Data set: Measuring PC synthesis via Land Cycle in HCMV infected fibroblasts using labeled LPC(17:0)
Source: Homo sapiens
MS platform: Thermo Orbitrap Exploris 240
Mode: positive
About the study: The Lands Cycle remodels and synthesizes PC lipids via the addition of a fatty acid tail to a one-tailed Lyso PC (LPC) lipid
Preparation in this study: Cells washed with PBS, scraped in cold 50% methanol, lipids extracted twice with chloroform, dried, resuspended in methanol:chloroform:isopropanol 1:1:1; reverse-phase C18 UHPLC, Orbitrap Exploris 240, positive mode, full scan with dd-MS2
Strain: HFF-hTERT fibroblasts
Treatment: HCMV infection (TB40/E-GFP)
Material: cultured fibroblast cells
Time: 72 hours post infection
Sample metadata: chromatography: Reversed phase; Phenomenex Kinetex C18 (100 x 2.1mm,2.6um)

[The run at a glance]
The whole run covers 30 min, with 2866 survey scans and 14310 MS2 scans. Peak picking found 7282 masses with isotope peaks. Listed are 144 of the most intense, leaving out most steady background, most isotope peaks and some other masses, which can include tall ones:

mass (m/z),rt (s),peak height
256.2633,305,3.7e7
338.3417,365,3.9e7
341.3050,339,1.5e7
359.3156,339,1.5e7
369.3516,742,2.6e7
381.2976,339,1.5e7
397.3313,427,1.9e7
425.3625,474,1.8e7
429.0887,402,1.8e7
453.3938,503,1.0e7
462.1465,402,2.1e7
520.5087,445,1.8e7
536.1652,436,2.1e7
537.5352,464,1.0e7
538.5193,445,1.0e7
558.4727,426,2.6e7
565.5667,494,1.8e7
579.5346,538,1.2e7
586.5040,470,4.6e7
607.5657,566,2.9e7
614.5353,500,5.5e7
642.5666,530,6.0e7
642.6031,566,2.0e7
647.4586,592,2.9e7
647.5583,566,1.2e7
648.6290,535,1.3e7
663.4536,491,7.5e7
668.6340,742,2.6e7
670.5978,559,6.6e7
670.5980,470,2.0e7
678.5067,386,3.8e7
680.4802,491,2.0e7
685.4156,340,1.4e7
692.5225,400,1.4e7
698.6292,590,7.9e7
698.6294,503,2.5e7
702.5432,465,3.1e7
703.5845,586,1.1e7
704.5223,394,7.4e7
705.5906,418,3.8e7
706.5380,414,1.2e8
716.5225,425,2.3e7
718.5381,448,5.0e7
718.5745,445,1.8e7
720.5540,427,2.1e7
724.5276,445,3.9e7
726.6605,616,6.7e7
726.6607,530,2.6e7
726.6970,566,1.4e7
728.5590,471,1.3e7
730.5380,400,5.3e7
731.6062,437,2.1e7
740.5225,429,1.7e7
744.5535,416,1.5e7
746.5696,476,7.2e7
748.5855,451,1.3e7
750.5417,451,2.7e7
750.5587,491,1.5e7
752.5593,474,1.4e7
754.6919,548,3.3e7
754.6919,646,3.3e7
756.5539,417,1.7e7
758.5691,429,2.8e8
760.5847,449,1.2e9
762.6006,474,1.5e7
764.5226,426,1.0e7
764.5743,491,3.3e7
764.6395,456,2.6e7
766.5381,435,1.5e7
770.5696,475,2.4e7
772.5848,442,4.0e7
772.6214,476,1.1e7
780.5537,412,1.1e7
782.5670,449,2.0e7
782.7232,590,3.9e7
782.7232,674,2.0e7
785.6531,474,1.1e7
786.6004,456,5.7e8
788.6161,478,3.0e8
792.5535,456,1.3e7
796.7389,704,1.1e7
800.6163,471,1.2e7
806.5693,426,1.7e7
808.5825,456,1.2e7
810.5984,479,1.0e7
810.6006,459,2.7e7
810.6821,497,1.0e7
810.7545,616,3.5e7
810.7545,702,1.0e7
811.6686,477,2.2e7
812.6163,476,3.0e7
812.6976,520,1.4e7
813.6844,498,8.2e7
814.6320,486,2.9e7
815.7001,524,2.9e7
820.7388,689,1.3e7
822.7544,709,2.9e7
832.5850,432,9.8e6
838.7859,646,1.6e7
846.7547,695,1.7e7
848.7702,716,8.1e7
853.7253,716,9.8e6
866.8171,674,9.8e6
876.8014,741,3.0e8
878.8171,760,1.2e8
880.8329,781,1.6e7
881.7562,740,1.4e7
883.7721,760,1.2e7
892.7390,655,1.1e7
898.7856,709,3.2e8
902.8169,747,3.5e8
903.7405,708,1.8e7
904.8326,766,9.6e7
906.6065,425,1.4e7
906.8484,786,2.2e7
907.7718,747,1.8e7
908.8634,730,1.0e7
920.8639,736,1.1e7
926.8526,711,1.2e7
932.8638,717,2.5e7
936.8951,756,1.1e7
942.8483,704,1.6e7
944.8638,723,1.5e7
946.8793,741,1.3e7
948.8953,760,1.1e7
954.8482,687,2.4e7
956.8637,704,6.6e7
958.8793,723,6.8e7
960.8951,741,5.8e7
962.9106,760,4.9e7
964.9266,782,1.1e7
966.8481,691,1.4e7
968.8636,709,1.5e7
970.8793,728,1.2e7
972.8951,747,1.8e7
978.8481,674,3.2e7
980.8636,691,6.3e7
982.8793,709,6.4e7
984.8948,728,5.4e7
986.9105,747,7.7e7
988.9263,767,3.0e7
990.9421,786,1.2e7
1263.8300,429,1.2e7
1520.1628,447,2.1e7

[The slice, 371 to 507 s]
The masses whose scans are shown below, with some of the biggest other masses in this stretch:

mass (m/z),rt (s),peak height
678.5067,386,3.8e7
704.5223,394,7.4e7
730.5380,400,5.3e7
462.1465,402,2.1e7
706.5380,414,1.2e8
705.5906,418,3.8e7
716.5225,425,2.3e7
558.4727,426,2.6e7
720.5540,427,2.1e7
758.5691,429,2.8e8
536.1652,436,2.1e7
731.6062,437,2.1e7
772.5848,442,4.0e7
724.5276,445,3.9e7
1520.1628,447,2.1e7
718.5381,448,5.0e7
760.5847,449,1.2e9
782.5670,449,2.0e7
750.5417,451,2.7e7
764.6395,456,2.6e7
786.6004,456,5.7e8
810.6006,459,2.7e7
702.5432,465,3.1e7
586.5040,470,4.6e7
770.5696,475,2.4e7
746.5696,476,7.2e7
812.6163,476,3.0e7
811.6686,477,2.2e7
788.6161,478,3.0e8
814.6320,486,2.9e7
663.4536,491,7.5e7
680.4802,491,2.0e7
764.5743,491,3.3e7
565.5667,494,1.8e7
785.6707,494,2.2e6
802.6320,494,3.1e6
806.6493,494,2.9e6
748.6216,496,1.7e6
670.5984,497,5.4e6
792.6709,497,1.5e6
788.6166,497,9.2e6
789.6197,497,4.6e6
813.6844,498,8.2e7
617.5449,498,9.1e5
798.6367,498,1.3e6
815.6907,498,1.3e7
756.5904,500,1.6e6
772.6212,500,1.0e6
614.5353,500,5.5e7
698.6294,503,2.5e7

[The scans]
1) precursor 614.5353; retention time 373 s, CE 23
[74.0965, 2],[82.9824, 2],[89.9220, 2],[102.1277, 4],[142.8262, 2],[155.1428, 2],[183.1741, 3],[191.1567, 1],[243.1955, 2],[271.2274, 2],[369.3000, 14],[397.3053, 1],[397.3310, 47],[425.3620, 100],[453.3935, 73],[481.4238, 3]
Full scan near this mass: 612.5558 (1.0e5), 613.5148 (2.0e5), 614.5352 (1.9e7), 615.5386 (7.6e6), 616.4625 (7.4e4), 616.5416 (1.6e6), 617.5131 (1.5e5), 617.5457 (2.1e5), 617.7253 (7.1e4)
Ion C36H72NO6+, likely [M+NH4]+ of C36H68O6; structure open. Likely class: Glycerolipids.
Peak assignments:
- 369.3000: C22H41O4+
- 397.3310: C24H45O4+
- 425.3620: C26H49O4+
- 453.3935: C28H53O4+

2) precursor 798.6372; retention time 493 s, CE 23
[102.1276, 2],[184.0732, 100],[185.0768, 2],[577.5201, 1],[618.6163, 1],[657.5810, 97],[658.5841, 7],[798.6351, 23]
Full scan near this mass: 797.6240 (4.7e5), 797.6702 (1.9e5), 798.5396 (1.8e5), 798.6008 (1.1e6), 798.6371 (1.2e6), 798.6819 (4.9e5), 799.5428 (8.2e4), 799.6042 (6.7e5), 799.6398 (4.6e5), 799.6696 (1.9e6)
Ion formula probably C46H89NO7P+. The spectrum may be mixed.
Peak assignments:
- 184.0732: C5H15NO4P+
- 657.5810: C43H77O4+
- 798.6351: C46H89NO7P+ (precursor)

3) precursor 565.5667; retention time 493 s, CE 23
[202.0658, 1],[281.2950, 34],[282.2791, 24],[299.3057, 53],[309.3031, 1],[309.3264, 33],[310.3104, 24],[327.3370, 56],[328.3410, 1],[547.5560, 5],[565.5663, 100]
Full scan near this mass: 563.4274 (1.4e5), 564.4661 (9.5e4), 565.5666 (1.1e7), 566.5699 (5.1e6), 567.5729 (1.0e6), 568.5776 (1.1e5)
Ion formula C36H73N2O2+; adduct and structure open.
Peak assignments:
- 281.2950: C18H37N2+
- 282.2791: C18H36NO+
- 299.3057: C18H39N2O+
- 309.3264: C20H41N2+
- 310.3104: C20H40NO+
- 327.3370: C20H43N2O+
- 547.5560: C36H71N2O+ (H2O lost)
- 565.5663: C36H73N2O2+ (precursor)

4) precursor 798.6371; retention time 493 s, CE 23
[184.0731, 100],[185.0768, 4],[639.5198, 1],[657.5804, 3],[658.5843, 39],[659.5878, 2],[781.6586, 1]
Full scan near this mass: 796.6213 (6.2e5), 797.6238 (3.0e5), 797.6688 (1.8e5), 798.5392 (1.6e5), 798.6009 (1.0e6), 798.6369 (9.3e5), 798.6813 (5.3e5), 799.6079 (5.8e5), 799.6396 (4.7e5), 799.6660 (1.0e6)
Ion C46H89NO7P+, likely [M+H]+ of C46H88NO7P; structure open. Likely class: Glycerophospholipids.
Peak assignments:
- 184.0731: C5H15NO4P+

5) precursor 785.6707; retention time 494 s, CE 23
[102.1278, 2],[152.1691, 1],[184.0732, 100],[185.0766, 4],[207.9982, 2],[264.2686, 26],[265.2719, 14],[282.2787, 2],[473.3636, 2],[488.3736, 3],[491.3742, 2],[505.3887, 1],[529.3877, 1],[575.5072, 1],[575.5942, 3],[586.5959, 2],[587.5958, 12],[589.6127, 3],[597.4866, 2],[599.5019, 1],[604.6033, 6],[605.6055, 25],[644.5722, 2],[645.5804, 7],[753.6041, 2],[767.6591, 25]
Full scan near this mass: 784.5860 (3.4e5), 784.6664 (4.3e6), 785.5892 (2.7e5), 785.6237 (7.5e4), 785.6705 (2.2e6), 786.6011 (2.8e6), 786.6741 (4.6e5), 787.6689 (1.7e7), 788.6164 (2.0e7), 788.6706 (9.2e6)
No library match. Formula: undetermined. Neutral losses: H2O to 767.6591, C6H12O6 to 605.6055.

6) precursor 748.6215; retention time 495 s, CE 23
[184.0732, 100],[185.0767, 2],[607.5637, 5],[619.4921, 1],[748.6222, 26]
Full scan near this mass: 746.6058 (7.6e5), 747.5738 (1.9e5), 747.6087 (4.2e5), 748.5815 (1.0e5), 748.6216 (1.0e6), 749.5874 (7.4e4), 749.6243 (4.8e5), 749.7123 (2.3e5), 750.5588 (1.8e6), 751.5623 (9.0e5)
Ion C42H87NO7P+, likely [M+H]+ of C42H86NO7P; structure open. Likely class: Glycerophospholipids.
Peak assignments:
- 184.0732: C5H15NO4P+
- 748.6222: C42H87NO7P+ (precursor)

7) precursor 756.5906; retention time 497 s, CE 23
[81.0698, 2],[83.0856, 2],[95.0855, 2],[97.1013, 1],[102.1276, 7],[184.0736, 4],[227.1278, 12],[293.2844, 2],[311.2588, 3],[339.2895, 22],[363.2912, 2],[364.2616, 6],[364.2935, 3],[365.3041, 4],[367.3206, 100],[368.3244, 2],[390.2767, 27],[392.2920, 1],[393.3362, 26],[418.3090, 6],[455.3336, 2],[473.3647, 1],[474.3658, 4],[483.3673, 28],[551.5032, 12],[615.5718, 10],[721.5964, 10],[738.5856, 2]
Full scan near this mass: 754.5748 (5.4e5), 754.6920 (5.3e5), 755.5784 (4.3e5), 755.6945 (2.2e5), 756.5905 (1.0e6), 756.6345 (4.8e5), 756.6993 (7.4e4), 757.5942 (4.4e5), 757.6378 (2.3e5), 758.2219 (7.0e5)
Ion C43H83NO7P+, likely [M+H]+ of C43H82NO7P; structure open. Likely class: Glycerophospholipids.
Peak assignments:
- 102.1276: C6H16N+
- 184.0736: C5H15NO4P+
- 227.1278: C12H19O4+
- 339.2895: C21H39O3+
- 364.2616: C18H39NO4P+
- 367.3206: C23H43O3+
- 390.2767: C20H41NO4P+
- 393.3362: C25H45O3+
- 418.3090: C22H45NO4P+
- 551.5032: C35H67O4+
- 615.5718: C41H75O3+

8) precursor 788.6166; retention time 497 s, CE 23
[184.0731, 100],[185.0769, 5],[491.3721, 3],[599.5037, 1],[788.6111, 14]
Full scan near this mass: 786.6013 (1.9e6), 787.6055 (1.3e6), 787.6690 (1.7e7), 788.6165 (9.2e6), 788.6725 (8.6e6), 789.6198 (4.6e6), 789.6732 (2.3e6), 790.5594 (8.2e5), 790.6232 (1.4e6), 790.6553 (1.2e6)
Lipid PC 36:1 (C44H86NO8P, [M+H]+); chains and positions are not fixed.
Peak assignments:
- 184.0731: C5H15NO4P+
- 788.6111: C44H87NO8P+ (precursor)

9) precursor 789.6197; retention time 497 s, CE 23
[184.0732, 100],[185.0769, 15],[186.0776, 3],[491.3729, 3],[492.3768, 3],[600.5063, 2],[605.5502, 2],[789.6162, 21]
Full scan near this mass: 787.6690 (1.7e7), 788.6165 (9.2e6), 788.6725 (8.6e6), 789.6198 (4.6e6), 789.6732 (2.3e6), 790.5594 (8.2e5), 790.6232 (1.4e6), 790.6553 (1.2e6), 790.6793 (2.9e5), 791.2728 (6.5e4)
Likely the lipid PC 36:1 (C44H86NO8P, [M+H]+). What was isolated is the M+1 isotope of that ion.

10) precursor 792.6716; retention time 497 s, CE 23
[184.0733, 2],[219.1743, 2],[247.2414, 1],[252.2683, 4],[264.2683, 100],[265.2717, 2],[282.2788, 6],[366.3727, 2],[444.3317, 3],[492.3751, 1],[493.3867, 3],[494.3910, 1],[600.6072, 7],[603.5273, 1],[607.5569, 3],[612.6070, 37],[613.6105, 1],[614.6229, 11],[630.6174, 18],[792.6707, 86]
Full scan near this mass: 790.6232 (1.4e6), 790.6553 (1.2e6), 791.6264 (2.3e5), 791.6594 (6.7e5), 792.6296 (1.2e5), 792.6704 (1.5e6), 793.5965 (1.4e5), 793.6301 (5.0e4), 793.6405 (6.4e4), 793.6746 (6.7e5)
Likely the lipid HexCer 42:2;O2 (C48H91NO8, [M+H-H2O]+).
Peak assignments:
- 252.2683: C17H34N+
- 264.2683: C18H34N+
- 282.2788: C18H36NO+
- 600.6072: C41H78NO+
- 612.6070: C42H78NO+
- 614.6229: C42H80NO+
- 630.6174: C42H80NO2+
- 792.6707: C48H90NO7+ (precursor)

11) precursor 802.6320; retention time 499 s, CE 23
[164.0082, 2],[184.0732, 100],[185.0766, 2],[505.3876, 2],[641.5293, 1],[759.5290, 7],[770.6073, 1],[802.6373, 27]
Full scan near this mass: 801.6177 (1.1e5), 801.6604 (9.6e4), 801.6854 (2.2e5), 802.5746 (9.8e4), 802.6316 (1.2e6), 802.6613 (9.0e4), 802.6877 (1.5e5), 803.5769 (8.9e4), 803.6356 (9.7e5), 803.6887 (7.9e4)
Lipid: PC 37:1 (C45H88NO8P, [M+H]+). Only the total of carbons and double bonds is known.
Peak assignments:
- 184.0732: C5H15NO4P+
- 802.6373: C45H89NO8P+ (precursor)

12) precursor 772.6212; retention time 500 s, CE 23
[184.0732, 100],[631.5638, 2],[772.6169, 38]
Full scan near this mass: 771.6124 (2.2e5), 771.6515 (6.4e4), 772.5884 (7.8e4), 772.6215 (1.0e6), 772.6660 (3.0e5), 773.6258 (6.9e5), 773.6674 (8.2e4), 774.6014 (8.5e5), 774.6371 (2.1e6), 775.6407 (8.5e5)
Lipid PC O-36:2 (C44H86NO7P, [M+H]+); chains and positions are not fixed.
Peak assignments:
- 184.0732: C5H15NO4P+
- 772.6169: C44H87NO7P+ (precursor)

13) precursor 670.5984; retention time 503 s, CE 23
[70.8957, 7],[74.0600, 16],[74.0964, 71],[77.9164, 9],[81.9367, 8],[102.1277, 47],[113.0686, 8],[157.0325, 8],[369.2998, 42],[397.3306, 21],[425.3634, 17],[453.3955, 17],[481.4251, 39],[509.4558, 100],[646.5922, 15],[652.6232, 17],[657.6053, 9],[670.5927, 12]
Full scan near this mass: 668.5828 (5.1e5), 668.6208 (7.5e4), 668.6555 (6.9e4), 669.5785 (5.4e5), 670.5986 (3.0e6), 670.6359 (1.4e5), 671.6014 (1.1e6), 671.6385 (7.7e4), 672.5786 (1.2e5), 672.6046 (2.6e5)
Ion formula C40H80NO6+; adduct and structure open. Likely class: Glycerolipids.
Peak assignments:
- 369.2998: C22H41O4+
- 397.3306: C24H45O4+
- 425.3634: C26H49O4+
- 481.4251: C30H57O4+
- 509.4558: C32H61O4+
- 670.5927: C40H80NO6+ (precursor)

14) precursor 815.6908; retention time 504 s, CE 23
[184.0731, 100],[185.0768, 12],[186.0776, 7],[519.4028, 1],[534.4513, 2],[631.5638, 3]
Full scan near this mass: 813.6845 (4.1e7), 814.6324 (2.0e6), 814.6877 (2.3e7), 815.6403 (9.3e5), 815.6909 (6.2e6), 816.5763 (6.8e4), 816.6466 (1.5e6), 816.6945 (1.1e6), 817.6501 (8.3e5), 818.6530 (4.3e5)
Likely the lipid SM 42:2;O2 (C47H93N2O6P, [M+H]+). What was isolated is the M+2 isotope of that ion.

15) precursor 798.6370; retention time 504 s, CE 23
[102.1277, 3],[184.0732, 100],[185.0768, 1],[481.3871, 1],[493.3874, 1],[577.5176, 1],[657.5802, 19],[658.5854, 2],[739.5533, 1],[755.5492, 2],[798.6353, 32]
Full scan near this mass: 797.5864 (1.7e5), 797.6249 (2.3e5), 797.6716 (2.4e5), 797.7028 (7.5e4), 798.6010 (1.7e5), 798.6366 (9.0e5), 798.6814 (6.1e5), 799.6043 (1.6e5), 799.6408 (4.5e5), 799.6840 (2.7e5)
[M+H]+ of PC O-38:3, C46H88NO7P (rule-based lipid annotation).
Peak assignments:
- 184.0732: C5H15NO4P+
- 657.5802: C43H77O4+
- 798.6353: C46H89NO7P+ (precursor)

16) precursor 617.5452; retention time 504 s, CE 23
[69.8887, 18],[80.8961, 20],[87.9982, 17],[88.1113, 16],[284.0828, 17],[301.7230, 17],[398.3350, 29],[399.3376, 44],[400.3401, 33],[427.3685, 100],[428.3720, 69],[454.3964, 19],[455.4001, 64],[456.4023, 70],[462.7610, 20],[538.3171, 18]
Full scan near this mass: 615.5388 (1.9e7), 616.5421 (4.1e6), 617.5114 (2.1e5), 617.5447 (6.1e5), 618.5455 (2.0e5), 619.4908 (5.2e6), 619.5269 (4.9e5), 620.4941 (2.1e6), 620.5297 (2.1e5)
Ion formula probably C35H73N2O6+. This ion alone may not settle the call.

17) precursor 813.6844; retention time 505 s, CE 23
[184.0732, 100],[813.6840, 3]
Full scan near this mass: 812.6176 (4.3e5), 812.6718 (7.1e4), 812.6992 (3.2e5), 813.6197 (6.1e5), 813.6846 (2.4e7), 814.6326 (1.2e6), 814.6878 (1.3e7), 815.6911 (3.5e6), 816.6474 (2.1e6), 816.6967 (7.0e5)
Likely the lipid SM 42:2;O2 (C47H93N2O6P, [M+H]+). This ion alone may not settle the call.
Peak assignments:
- 184.0732: C5H15NO4P+
- 813.6840: C47H94N2O6P+ (precursor)

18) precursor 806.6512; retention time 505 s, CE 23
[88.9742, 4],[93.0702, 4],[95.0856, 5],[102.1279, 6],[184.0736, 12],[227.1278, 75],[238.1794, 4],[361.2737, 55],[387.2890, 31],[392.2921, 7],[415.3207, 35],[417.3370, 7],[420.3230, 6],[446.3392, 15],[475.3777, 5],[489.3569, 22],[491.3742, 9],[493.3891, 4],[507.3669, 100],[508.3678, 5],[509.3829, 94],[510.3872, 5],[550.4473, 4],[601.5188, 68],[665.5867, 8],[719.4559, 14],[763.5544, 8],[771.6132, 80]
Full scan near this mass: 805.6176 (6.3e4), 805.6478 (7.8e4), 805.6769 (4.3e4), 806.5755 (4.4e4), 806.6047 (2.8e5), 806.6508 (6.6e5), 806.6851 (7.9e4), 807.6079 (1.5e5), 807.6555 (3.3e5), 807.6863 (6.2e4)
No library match. Formula: undetermined. Neutral losses: H2O + NH3 to 771.6132.

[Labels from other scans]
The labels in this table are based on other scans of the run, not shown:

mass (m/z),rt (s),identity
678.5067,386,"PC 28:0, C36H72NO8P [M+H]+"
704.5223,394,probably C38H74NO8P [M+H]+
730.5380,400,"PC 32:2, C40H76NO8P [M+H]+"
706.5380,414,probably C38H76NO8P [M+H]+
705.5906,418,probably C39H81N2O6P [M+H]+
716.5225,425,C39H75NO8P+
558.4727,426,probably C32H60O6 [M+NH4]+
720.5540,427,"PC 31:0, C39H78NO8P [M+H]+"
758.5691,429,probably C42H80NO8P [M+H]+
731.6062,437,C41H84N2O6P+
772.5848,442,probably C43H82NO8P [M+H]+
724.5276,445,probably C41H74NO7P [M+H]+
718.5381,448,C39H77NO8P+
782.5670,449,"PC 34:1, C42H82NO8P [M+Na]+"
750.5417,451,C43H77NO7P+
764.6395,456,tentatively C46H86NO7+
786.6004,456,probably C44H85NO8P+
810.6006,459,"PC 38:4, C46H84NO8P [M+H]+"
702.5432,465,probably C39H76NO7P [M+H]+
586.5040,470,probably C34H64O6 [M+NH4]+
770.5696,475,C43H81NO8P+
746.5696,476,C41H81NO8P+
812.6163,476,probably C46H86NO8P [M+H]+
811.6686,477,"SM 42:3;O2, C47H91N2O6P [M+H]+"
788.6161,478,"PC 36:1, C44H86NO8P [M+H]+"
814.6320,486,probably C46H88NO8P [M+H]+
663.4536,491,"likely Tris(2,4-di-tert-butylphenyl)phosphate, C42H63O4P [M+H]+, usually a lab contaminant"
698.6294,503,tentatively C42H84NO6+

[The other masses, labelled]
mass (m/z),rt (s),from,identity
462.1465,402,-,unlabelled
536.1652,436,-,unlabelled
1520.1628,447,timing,probably [2M+H]+ of the molecule that gives 782.5670 (PC 34:1)
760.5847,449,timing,probably [M+H]+ of the molecule that gives 782.5670 (PC 34:1)
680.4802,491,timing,"probably [M+NH4]+ of the molecule that gives 663.4536 (likely Tris(2,4-di-tert-butylphenyl)phosphate), usually a lab contaminant"
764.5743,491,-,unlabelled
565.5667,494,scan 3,C36H73N2O2+
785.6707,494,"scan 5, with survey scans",probably an isotope peak of 784.6663
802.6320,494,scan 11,"PC 37:1, C45H88NO8P [M+H]+"
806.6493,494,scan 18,unlabelled
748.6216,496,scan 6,probably C42H86NO7P [M+H]+
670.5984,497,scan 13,C40H80NO6+
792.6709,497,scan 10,"likely HexCer 42:2;O2, C48H91NO8 [M+H-H2O]+"
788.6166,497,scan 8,"PC 36:1, C44H86NO8P [M+H]+"
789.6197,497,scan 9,perhaps an isotope peak of C44H87NO8P+
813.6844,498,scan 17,"likely SM 42:2;O2, C47H93N2O6P [M+H]+"
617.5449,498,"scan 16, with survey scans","probably an isotope peak of 614.5353, and not the ion that its scan alone suggests"
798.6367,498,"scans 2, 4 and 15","PC O-38:3, C46H88NO7P [M+H]+"
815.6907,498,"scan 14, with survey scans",probably an isotope peak of 813.6844
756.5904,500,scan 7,probably C43H82NO7P [M+H]+
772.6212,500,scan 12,"PC O-36:2, C44H86NO7P [M+H]+"
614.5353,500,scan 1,probably C36H68O6 [M+NH4]+

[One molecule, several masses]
- At 449 s, 3 masses probably come from one molecule, PC 34:1 (C42H82NO8P): 782.5670 [M+Na]+, 760.5847 [M+H]+ and 1520.1628 [2M+H]+.
- At 491 s, 2 masses probably come from one molecule, likely Tris(2,4-di-tert-butylphenyl)phosphate (C42H63O4P), usually a lab contaminant: 663.4536 [M+H]+ and 680.4802 [M+NH4]+.